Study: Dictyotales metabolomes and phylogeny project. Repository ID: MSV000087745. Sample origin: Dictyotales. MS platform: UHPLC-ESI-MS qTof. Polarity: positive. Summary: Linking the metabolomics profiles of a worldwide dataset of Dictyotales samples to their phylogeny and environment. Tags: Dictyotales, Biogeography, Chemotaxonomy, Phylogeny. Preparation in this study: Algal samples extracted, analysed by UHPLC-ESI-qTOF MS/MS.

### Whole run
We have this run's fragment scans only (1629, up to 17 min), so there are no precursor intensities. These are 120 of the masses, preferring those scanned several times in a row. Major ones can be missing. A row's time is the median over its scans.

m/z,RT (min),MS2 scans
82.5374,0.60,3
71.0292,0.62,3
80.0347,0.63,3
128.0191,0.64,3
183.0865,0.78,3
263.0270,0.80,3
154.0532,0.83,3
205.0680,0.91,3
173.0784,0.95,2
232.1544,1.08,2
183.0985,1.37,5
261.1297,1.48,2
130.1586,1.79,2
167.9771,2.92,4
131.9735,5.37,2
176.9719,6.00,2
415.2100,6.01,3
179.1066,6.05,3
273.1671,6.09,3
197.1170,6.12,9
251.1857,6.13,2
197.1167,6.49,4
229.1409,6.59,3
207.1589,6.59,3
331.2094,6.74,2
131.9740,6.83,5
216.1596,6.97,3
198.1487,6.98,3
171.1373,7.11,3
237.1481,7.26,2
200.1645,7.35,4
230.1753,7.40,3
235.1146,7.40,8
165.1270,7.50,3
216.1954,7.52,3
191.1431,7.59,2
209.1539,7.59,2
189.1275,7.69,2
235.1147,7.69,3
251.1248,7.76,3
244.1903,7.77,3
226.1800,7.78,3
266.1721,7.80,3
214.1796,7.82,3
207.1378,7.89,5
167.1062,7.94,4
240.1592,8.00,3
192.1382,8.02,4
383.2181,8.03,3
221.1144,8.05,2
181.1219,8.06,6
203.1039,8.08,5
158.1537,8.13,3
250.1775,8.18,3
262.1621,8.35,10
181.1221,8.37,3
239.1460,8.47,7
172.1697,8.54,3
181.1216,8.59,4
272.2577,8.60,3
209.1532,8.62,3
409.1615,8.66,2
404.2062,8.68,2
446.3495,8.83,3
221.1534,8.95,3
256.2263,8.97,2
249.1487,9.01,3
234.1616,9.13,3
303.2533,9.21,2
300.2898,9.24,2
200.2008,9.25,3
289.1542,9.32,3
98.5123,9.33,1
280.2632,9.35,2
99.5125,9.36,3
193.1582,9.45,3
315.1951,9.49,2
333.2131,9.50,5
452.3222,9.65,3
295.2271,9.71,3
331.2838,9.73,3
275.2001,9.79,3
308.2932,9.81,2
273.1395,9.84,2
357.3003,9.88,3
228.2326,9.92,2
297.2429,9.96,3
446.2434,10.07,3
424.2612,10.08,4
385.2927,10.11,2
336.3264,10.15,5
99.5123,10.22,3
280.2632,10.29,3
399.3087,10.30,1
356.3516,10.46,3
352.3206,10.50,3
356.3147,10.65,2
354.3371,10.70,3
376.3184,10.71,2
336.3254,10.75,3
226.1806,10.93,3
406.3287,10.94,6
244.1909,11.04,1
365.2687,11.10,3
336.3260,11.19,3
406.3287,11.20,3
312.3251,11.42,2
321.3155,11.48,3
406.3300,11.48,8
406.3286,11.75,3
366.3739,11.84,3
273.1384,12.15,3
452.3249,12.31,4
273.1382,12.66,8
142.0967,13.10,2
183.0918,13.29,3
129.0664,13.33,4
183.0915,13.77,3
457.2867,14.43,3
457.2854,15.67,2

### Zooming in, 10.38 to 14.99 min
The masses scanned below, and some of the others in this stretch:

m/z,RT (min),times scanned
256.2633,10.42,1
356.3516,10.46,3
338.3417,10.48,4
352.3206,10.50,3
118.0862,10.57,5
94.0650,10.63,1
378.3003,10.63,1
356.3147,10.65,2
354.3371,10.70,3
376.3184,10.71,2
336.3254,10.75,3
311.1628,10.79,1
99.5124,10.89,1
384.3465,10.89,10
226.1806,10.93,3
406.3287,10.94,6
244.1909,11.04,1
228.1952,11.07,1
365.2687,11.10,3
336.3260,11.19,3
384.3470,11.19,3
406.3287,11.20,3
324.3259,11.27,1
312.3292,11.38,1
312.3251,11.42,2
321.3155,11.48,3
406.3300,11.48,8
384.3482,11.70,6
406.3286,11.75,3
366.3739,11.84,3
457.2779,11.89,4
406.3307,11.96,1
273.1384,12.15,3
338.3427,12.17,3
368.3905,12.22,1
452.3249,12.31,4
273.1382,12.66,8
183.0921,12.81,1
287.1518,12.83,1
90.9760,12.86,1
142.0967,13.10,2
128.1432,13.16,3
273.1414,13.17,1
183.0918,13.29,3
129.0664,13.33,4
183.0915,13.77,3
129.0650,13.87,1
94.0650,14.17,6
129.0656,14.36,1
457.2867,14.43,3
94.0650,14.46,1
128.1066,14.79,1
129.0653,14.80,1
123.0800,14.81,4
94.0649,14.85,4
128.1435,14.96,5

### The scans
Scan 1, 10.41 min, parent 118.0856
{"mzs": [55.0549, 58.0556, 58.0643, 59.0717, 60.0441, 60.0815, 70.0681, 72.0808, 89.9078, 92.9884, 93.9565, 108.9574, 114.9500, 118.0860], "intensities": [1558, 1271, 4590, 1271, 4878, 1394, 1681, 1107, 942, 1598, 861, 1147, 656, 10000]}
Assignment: Ion formula C5H12NO2+; adduct and structure open. (p = 0.98)

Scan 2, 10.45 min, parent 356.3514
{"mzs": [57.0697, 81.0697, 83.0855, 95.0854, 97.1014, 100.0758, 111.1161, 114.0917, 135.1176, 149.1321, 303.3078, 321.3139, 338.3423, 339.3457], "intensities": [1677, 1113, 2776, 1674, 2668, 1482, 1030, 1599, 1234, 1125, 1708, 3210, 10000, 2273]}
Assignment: Peaks explained: 338.3423 C22H44NO+, 321.3139 C22H41O+. Ion formula C22H46NO2+; adduct and structure open. (p = 1.00) Class: Fatty Acyls.

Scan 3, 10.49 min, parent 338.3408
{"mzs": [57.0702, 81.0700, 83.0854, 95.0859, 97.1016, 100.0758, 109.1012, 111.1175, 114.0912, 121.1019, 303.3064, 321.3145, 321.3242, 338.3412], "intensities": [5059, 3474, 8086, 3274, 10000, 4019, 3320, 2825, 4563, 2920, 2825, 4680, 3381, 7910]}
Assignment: Ion formula C22H44NO+; adduct and structure open. (p = 1.00)

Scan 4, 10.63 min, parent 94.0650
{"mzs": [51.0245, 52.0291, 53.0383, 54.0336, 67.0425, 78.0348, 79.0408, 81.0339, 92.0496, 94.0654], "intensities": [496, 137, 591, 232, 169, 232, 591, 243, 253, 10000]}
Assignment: Ion formula C6H8N+; adduct and structure open. (p = 1.00) Class: Pyridines and derivatives.

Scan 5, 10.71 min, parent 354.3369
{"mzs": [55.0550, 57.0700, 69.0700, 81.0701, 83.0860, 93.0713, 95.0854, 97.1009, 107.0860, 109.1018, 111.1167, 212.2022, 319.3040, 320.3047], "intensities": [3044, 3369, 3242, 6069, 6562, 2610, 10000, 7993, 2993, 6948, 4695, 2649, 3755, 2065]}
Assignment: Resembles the [M+H]+ spectrum of FA 22:1 amide (m/z 338.3417); the precursor differs by +O. So [M+H]+ of C22H43NO2. The formula is firmer than the structure.

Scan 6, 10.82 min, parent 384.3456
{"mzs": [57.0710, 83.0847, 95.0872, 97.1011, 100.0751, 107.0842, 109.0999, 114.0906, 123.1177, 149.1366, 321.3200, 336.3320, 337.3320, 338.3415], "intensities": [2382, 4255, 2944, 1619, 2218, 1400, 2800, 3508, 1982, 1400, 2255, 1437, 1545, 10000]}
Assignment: Peaks explained: 338.3415 C22H44NO+, 114.0906 C6H12NO+, 83.0847 C6H11+. Ion formula C23H46NO3+; adduct and structure open. (p = 0.99)

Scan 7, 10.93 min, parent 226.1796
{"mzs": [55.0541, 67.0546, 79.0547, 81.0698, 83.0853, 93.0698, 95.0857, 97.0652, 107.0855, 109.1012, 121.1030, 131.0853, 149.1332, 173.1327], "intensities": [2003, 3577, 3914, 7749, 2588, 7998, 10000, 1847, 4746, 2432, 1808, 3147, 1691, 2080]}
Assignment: Assigned ions: 107.0855 C8H11+, 95.0857 C7H11+, 93.0698 C7H9+, 81.0698 C6H9+. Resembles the [M+H-H2O]+ spectrum of Brassylic acid (O=C(O)CCCCCCCCCCCC(=O)O, m/z 227.1642); the precursor differs by +HN -O. That gives C13H24NO2+. The formula is firmer than the structure.

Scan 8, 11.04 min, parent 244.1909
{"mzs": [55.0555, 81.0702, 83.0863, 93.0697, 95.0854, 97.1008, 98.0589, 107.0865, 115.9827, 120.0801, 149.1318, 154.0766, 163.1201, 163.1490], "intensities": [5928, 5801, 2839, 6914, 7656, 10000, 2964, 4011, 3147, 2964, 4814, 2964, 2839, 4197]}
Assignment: Fragments: 97.1008 C7H13+, 95.0854 C7H11+, 93.0697 C7H9+. Ion formula C13H26NO3+; adduct and structure open.

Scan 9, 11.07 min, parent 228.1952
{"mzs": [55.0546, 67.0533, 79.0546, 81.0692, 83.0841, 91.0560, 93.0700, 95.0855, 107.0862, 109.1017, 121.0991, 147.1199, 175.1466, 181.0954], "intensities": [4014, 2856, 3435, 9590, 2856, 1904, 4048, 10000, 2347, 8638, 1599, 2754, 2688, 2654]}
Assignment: Ion formula C13H26NO2+; adduct and structure open. (p = 1.00)

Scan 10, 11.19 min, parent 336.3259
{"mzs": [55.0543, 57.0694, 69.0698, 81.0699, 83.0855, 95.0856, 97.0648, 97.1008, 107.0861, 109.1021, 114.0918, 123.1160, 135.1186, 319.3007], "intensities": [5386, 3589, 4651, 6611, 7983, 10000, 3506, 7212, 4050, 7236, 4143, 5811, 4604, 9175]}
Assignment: Ion C22H42NO+, likely [M+H]+ of C22H41NO; structure open. (p = 0.92)

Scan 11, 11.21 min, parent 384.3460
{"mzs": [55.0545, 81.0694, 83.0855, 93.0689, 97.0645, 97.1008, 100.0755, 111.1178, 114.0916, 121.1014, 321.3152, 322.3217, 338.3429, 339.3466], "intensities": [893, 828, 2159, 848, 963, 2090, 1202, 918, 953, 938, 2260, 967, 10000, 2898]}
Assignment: Fragments: 338.3429 C22H44NO+, 321.3152 C22H41O+. Ion C23H46NO3+, likely [M+H]+ of C23H45NO3; structure open. (p = 0.98)

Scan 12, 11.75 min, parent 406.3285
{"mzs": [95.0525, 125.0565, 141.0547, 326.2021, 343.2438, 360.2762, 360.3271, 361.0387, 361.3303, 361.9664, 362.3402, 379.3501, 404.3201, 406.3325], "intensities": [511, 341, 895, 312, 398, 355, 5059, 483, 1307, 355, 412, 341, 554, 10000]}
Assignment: Tentative composition C25H44NO3+. This scan alone may not settle the call. (p = 0.88).
Possible structures (probability): Minaxolone, CCOC1CC2(C)C(CCC3C4CCC(C(C)=O)C4(C)CC(N(C)C)C32)CC1O as [M+H]+ (0.28); Mangicol G, CC1CCC23C1=CC1(C)CCC(C)(CC(O)C(O)C4(C)CO4)C1C2CCC3C as [M+NH4]+ (0.03); something else (0.69)

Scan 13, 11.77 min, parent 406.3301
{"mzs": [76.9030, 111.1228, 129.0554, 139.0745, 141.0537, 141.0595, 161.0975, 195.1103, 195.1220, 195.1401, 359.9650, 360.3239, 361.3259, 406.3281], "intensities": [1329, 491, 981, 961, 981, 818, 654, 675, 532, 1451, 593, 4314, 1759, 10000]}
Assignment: Mass differences fit CH2O2 to 360.3239. Ion formula C23H45NNaO3+; adduct and structure open. Another ion of the same compound would help confirm this.

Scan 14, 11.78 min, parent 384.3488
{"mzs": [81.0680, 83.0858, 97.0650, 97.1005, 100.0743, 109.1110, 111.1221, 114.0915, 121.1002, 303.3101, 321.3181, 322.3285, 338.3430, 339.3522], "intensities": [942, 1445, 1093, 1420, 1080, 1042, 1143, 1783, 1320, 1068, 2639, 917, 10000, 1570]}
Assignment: Mass differences fit CH2O2 to 338.3430. Ion formula C23H46NO3+; adduct and structure open. This scan alone may not settle the call. (p = 0.98)

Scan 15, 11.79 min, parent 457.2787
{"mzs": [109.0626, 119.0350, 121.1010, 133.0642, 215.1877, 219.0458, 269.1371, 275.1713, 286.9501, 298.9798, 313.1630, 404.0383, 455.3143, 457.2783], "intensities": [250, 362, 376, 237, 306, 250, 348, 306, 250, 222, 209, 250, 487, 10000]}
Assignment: Tentative composition C24H41O8+. This scan alone may not settle the call.

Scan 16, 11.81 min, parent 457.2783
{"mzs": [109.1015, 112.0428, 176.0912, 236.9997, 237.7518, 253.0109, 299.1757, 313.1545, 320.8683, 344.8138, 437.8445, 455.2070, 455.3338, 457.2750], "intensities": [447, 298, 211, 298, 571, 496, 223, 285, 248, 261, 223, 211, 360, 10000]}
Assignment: Low-mass fragments fit 109.1015 C8H13+. No confident formula. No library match.

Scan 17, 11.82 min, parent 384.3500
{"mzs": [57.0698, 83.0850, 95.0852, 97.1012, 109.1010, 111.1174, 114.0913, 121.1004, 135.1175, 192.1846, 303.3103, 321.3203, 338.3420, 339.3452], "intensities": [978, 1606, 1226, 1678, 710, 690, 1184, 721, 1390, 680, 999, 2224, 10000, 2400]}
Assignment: Low-mass fragments fit 135.1175 C10H15+, 97.1012 C7H13+, 95.0852 C7H11+, 83.0850 C6H11+, 57.0698 C4H9+. No confident formula. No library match.

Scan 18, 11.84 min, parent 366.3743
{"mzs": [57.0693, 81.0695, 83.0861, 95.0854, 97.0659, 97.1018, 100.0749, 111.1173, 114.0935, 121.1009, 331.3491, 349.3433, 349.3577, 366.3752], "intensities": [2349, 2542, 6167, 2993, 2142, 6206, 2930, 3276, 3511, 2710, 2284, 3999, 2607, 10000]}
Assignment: A weak lead: FA 24:1 amide, C24H47NO, [M+H]+. (p = 0.58)

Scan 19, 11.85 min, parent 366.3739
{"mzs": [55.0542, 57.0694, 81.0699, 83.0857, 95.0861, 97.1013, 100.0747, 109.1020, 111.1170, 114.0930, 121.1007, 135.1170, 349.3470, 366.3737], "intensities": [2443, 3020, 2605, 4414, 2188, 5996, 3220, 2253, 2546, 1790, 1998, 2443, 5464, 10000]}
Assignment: Mass differences fit NH3 to 349.3470. Ion C24H48NO+, likely [M+H]+ of C24H47NO; structure open. (p = 0.94)

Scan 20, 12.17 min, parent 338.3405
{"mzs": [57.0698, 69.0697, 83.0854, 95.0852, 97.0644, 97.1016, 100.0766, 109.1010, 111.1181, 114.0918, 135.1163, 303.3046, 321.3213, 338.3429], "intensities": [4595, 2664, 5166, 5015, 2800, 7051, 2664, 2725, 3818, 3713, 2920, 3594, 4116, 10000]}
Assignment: Ion formula C22H44NO+; adduct and structure open. (p = 1.00)

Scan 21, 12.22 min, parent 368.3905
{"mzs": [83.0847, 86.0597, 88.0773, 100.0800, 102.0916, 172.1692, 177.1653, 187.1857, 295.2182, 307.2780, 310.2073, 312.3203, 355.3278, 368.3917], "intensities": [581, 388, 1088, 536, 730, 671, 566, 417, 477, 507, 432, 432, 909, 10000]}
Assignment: Low-mass fragments fit 102.0916 C5H12NO+, 86.0597 C4H8NO+, 83.0847 C6H11+. No confident formula. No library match.

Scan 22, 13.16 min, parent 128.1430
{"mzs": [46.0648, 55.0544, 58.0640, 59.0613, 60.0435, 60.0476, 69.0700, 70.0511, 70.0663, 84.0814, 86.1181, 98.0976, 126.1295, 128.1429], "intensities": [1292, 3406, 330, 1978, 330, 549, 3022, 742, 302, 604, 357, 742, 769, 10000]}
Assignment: Peaks explained: 84.0814 C5H10N+, 69.0700 C5H9+, 55.0544 C4H7+, 46.0648 C2H8N+. Ion C8H18N+, likely [M+H]+ of C8H17N; structure open. (p = 0.92)

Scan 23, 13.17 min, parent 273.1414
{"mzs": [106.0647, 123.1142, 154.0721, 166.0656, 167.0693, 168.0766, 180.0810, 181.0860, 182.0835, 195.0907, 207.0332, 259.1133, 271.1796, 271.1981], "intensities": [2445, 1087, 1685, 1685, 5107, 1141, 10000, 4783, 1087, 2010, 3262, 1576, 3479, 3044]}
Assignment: Low-mass fragments fit 106.0647 C7H8N+. No confident formula. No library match.

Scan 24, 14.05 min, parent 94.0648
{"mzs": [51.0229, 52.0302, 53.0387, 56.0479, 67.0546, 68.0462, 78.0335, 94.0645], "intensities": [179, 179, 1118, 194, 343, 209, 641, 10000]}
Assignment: Ion formula C6H8N+; adduct and structure open. (p = 1.00) Class: Pyridines and derivatives.

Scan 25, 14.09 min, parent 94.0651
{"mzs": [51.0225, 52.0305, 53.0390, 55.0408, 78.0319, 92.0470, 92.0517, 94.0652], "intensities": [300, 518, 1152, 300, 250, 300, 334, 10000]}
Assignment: Ion formula C6H8N+; adduct and structure open. (p = 0.96)

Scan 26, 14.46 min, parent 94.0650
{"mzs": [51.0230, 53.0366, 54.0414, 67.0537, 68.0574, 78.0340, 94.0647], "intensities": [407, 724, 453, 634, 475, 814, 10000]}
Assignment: Peaks explained: 78.0340 C5H4N+, 67.0537 C5H7+, 51.0230 C4H3+. Ion formula C6H8N+; adduct and structure open. (p = 1.00)

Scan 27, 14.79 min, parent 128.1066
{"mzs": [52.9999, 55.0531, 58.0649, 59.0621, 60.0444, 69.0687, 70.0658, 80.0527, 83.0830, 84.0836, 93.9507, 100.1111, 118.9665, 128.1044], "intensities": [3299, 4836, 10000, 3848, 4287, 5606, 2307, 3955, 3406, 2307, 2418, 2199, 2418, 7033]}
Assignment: Mass differences fit CO to 100.1111, C5H8 to 60.0444. Ion formula C7H14NO+; adduct and structure open. This scan alone may not settle the call.

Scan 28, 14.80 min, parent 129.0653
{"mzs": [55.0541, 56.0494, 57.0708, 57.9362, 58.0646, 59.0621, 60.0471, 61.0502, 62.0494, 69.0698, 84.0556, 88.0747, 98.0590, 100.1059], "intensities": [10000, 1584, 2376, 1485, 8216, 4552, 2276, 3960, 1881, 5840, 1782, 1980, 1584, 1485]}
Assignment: Ion formula C5H9N2O2+; adduct and structure open. This scan alone may not settle the call.

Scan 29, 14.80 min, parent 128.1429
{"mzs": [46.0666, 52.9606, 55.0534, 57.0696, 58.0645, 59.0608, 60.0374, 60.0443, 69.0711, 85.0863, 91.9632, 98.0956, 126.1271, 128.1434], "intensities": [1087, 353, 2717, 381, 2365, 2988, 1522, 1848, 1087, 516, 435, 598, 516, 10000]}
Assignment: Ion formula C8H18N+; adduct and structure open. This scan alone may not settle the call.

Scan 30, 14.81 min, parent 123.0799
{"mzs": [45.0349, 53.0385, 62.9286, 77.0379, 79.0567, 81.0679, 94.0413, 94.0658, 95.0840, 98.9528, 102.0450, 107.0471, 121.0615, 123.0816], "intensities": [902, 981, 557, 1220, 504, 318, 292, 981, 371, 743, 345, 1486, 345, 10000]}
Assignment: Mass differences fit C2H6O to 77.0379. Fragments: 77.0379 C6H5+, 53.0385 C4H5+. Ion C8H11O+, likely [M+H]+ of C8H10O; structure open.

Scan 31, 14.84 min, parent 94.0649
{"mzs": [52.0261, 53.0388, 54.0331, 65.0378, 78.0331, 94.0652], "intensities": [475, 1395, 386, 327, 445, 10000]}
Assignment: Fragment formulas: 78.0331 C5H4N+, 65.0378 C5H5+, 54.0331 C3H4N+, 53.0388 C4H5+. Ion formula C6H8N+; adduct and structure open. (p = 1.00)

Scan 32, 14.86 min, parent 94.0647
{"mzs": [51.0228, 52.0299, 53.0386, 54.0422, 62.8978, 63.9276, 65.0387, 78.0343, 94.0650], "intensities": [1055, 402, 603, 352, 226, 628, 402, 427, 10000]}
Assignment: Ion formula C6H8N+; adduct and structure open. (p = 1.00)

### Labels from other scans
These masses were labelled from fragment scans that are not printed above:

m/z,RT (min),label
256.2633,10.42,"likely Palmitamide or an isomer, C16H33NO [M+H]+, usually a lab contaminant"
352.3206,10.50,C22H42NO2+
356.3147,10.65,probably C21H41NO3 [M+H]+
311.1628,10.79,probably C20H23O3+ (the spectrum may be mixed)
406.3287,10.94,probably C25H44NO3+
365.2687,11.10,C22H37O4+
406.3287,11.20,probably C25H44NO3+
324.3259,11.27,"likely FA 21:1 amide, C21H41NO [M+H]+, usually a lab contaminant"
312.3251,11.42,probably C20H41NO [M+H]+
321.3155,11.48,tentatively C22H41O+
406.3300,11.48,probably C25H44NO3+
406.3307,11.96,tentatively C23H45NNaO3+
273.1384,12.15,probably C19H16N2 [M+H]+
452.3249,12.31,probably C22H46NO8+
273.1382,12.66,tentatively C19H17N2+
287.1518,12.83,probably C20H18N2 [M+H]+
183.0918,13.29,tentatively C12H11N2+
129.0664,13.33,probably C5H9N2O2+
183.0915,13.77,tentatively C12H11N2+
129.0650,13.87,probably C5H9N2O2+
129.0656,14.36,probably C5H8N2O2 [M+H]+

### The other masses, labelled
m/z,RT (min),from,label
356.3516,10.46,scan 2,C22H46NO2+
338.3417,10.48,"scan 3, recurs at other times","C22H44NO+ (perhaps background, or a peak's tail)"
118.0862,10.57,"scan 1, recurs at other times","C5H12NO2+ (perhaps background, or a peak's tail)"
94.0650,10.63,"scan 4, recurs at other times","C6H8N+ (perhaps background, or a peak's tail)"
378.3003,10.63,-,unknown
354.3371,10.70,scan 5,probably C22H43NO2 [M+H]+
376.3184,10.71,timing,probably [M+Na]+ of the molecule that gives 354.3371 (C22H43NO2)
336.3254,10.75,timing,probably [M+H-H2O]+ of the molecule that gives 354.3371 (C22H43NO2)
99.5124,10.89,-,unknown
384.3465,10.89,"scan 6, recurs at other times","C23H46NO3+ (perhaps background, or a peak's tail)"
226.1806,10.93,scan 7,C13H24NO2+
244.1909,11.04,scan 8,probably C13H26NO3+
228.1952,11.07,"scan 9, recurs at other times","C13H26NO2+ (perhaps background, or a peak's tail)"
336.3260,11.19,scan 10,probably C22H41NO [M+H]+
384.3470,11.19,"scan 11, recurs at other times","probably C23H45NO3 [M+H]+ (perhaps background, or a peak's tail)"
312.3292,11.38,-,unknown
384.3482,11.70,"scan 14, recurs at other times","probably C23H46NO3+ (perhaps background, or a peak's tail)"
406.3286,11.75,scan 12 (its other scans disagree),tentatively C25H44NO3+
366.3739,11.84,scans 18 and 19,"tentatively FA 24:1 amide, C24H47NO [M+H]+"
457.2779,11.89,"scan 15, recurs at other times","tentatively C24H41O8+ (perhaps background, or a peak's tail)"
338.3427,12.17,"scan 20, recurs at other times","C22H44NO+ (perhaps background, or a peak's tail)"
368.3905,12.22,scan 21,unknown
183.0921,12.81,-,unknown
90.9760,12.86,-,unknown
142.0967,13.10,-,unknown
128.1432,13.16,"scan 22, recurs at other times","probably C8H17N [M+H]+ (perhaps background, or a peak's tail)"
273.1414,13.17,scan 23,unknown
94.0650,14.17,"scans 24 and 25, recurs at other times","C6H8N+ (perhaps background, or a peak's tail)"
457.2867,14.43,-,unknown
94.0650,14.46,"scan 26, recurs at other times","C6H8N+ (perhaps background, or a peak's tail)"
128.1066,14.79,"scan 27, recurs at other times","probably C7H14NO+ (perhaps background, or a peak's tail)"
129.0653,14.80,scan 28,probably C5H9N2O2+
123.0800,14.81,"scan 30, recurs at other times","probably C8H10O [M+H]+ (perhaps background, or a peak's tail)"
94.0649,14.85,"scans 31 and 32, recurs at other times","C6H8N+ (perhaps background, or a peak's tail)"
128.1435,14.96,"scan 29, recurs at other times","probably C8H18N+ (perhaps background, or a peak's tail)"

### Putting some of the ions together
- At 10.70 min, 3 masses probably come from one molecule, C22H43NO2: 354.3371 [M+H]+, 376.3184 [M+Na]+ and 336.3254 [M+H-H2O]+.